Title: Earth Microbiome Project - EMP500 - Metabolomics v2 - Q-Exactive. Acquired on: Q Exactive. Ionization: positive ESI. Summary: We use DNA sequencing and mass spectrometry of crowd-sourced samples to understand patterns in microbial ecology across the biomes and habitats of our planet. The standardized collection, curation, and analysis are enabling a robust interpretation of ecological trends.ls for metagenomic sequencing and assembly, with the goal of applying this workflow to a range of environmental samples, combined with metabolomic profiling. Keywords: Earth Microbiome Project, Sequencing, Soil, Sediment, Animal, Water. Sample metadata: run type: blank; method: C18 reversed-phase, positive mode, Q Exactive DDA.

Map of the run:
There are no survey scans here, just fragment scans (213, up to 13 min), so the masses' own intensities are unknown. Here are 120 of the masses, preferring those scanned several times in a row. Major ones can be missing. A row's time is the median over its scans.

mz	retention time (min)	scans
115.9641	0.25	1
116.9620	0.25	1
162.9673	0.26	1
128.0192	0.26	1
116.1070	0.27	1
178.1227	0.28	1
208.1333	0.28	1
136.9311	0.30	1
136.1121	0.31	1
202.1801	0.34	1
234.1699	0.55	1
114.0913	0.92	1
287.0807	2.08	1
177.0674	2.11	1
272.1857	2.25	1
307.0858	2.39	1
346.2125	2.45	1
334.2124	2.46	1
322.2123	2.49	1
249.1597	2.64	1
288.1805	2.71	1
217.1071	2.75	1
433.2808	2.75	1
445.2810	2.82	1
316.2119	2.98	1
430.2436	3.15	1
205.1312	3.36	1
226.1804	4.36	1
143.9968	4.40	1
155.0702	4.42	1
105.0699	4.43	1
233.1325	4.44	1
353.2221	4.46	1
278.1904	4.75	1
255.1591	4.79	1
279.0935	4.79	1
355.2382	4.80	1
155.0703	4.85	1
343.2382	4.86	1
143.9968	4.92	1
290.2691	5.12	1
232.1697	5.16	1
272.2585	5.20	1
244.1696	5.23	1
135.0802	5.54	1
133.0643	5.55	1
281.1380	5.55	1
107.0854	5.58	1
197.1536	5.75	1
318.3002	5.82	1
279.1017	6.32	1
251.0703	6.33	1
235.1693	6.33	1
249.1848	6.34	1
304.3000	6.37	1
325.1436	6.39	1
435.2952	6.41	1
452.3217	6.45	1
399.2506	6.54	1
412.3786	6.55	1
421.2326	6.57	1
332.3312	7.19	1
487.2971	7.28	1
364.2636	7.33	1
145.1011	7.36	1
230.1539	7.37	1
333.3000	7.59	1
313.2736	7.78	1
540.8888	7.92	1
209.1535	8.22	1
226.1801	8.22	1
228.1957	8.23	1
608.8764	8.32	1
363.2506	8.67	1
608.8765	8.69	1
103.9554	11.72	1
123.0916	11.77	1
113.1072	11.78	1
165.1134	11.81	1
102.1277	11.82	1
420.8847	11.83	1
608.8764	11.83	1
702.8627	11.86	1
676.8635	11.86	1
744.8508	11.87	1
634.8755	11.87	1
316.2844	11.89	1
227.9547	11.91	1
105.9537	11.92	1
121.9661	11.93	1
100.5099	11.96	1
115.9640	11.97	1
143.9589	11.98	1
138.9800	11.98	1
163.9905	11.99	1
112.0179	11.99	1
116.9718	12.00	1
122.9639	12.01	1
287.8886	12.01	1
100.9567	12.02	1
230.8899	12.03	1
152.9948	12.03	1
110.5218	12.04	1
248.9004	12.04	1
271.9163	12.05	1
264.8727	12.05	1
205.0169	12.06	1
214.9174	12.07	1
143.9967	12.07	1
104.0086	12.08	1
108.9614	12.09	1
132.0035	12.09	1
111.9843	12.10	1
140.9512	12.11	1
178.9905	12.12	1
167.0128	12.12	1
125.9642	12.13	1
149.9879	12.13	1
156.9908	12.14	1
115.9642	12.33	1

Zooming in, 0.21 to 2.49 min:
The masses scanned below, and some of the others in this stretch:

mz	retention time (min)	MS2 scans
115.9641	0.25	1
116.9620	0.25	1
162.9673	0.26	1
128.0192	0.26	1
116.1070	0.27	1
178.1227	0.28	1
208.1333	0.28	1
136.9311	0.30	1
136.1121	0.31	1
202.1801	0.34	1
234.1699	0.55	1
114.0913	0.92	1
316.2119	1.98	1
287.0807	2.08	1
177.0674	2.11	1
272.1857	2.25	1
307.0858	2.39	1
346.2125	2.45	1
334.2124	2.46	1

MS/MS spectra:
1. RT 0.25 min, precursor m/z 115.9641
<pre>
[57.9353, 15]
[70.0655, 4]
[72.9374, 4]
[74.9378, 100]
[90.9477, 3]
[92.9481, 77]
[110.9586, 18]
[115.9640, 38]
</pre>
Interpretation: Likely inorganic or metal-containing ion. Confidence 0.80.

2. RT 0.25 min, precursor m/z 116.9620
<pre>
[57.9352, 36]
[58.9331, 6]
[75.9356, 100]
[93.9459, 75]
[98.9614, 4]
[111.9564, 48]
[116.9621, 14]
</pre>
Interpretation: Likely inorganic or metal-containing ion. Confidence 0.80.

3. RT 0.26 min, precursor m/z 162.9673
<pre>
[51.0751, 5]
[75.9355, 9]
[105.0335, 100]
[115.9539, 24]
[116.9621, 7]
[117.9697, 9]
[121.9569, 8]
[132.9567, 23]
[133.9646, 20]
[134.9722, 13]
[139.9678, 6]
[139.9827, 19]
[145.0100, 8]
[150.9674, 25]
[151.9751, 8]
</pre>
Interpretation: Likely inorganic or metal-containing ion. Confidence 0.80.

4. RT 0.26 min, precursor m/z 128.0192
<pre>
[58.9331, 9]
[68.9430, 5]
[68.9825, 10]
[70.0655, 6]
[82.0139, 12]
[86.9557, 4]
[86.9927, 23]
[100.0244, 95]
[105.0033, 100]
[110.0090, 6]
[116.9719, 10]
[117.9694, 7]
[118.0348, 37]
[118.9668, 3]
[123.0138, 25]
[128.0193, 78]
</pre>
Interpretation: Reads as magnesium adduct ion (MgC3H6NO3+). Confidence 0.73.

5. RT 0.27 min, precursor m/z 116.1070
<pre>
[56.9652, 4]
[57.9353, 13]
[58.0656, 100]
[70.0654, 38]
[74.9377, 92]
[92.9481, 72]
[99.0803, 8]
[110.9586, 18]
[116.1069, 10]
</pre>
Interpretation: Ion formula C6H14NO+; adduct and structure open. Some main peaks are unassigned, so the spectrum may be mixed.

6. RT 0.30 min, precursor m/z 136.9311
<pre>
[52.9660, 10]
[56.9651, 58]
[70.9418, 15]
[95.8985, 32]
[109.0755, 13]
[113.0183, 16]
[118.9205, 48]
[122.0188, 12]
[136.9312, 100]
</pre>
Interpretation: Likely inorganic or metal-containing ion. Confidence 0.65.

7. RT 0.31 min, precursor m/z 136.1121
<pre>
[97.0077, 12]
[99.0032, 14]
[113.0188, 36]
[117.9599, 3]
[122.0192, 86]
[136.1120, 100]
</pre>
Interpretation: Ion formula probably C9H14N+.

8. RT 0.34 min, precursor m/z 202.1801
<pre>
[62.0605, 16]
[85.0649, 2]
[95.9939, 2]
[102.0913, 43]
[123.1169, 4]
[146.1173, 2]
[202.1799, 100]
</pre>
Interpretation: [M+H]+ of C11H23NO2, probably 4-Hydroxy-1-(2-hydroxyethyl)-2,2,6,6-tetramethylpiperidine, CC1(C)CC(O)CC(C)(C)N1CCO. Confidence 0.78. Likely class: Piperidines.
Assigned peaks:
  62.0605 C2H8NO+
  85.0649 C5H9O+
  102.0913 C5H12NO+
  123.1169 C9H15+
  146.1173 C7H16NO2+ (C4H8 lost)
  202.1799 C11H24NO2+ (precursor)
Chance of each structure for C11H23NO2 [M+H]+:
  0.78 4-Hydroxy-1-(2-hydroxyethyl)-2,2,6,6-tetramethylpiperidine, CC1(C)CC(O)CC(C)(C)N1CCO
  0.04 1-(2-hydroxyethyl)-2,2,5,6-tetramethylpiperidin-4-ol, CC1C(O)CC(C)(C)N(CCO)C1C
  0.04 1-(2-hydroxyethyl)-2,2,5,5-tetramethylpiperidin-4-ol, CC1(C)CN(CCO)C(C)(C)CC1O
  0.14 something else

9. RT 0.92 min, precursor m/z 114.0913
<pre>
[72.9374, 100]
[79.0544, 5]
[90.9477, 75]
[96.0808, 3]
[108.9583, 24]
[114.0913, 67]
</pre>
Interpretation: Ion formula probably C6H12NO+. Some main peaks are unassigned, so the spectrum may be mixed.

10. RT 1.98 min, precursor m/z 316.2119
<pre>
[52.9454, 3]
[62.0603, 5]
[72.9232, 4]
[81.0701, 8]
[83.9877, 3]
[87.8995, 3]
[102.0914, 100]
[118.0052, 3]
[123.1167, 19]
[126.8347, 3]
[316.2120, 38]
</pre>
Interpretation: Ion C16H30NO5+, likely [M+H]+ of C16H29NO5; structure open. Confidence 0.88.
Assigned peaks:
  62.0603 C2H8NO+
  81.0701 C6H9+
  102.0914 C5H12NO+
  123.1167 C9H15+
  316.2120 C16H30NO5+ (precursor)
Chance of each structure for C16H29NO5 [M+H]+:
  0.11 COC(=O)CCC(=O)OCCN1C(C)(C)CC(O)CC1(C)C
  0.03 CC1(C)CC(OC(=O)CCCC(=O)O)CC(C)(C)N1CCO (in silico)
  0.03 COC(=O)CCC(=O)OC1CC(C)(C)N(CCO)C(C)(C)C1 (in silico)
  0.83 something else

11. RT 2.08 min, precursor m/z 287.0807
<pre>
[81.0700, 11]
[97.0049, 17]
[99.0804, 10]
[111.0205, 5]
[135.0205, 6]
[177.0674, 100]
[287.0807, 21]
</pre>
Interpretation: [M+H]+ of C9H20O6P2, probably CCC1(COP(C)(=O)OC)COP(C)(=O)OC1. Confidence 0.78. Likely class: Organooxygen compounds.
Assigned peaks:
  81.0700 C6H9+
  97.0049 CH6O3P+
  99.0804 C6H11O+
  111.0205 C2H8O3P+
  135.0205 C4H8O3P+
  177.0674 C7H14O3P+
  287.0807 C9H21O6P2+ (precursor)
Chance of each structure for C9H20O6P2 [M+H]+:
  0.78 CCC1(COP(C)(=O)OC)COP(C)(=O)OC1
  0.22 something else

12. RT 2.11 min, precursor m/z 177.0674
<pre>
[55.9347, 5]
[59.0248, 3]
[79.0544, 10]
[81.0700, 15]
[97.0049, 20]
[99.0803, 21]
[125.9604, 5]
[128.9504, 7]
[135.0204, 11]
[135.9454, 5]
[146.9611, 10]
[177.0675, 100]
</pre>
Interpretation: Ion formula C7H14O3P+; adduct and structure open. Possibly formed in the source. Confidence 0.95.
Assigned peaks:
  79.0544 C6H7+
  81.0700 C6H9+ (CH5O3P lost)
  97.0049 CH6O3P+ (C6H8 lost)
  135.0204 C4H8O3P+ (C3H6 lost)
  177.0675 C7H14O3P+ (precursor)

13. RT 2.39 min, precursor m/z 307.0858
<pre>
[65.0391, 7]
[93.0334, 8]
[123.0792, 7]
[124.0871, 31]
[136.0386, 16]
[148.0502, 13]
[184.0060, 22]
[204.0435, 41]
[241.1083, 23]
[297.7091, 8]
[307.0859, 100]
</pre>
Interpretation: [M+H]+ of C13H14N4O3S, probably Cc1cc(C)nc(NS(=O)(=O)c2ccc(NC=O)cc2)n1. Confidence 0.72. Likely class: Benzene and substituted derivatives.
Assigned peaks:
  65.0391 C5H5+
  93.0334 C6H5O+
  123.0792 C6H9N3+•
  124.0871 C6H10N3+
  136.0386 C7H6NO2+
  148.0502 C7H6N3O+
  184.0060 C7H6NO3S+
  204.0435 C6H10N3O3S+
  241.1083 C13H13N4O+ (H2O2S lost)
  307.0859 C13H15N4O3S+ (precursor)
Chance of each structure for C13H14N4O3S [M+H]+:
  0.72 Cc1cc(C)nc(NS(=O)(=O)c2ccc(NC=O)cc2)n1
  0.28 something else

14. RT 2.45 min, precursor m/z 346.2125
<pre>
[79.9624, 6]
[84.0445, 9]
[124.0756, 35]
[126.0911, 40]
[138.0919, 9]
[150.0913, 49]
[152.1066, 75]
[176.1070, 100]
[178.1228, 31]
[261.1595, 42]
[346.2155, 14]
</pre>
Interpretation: Ion formula probably C19H28N3O3+. Confidence 0.60.
Assigned peaks:
  84.0445 C4H6NO+
  124.0756 C7H10NO+
  126.0911 C7H12NO+
  138.0919 C8H12NO+
  150.0913 C9H12NO+
  152.1066 C9H14NO+
  176.1070 C11H14NO+
  178.1228 C11H16NO+
  261.1595 C15H21N2O2+ (C4H7NO lost)
  346.2155 C19H28N3O3+ (precursor)

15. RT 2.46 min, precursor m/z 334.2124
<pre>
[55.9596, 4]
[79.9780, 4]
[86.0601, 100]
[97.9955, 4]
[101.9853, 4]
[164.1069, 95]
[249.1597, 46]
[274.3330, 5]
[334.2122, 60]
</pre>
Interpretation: Ion C18H28N3O3+, likely [M+H]+ of C18H27N3O3; structure open. Confidence 0.82.
Assigned peaks:
  86.0601 C4H8NO+
  164.1069 C10H14NO+
  249.1597 C14H21N2O2+ (C4H7NO lost)
  334.2122 C18H28N3O3+ (precursor)

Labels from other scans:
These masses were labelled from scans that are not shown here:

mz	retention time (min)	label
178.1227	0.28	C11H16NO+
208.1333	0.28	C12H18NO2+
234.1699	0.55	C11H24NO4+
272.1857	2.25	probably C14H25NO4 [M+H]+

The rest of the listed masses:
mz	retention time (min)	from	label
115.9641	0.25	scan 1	probably an inorganic or metal-containing ion
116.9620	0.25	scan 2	probably an inorganic or metal-containing ion
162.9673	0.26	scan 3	probably an inorganic or metal-containing ion
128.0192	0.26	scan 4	probably a magnesium adduct ion
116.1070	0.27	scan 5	probably C6H14NO+ (the spectrum may be mixed)
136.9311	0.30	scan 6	probably an inorganic or metal-containing ion
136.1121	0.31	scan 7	tentatively C9H14N+
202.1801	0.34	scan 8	likely 4-Hydroxy-1-(2-hydroxyethyl)-2,2,6,6-tetramethylpiperidine, C11H23NO2 [M+H]+, usually a lab contaminant
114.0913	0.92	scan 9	tentatively C6H12NO+ (the spectrum may be mixed)
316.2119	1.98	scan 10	probably C16H29NO5 [M+H]+
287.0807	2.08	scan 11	likely CCC1(COP(C)(=O)OC)COP(C)(=O)OC1, C9H20O6P2 [M+H]+, usually a lab contaminant
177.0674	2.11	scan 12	probably C7H14O3P+
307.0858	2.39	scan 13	likely Cc1cc(C)nc(NS(=O)(=O)c2ccc(NC=O)cc2)n1, C13H14N4O3S [M+H]+
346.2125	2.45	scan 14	tentatively C19H28N3O3+
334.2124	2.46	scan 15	probably C18H27N3O3 [M+H]+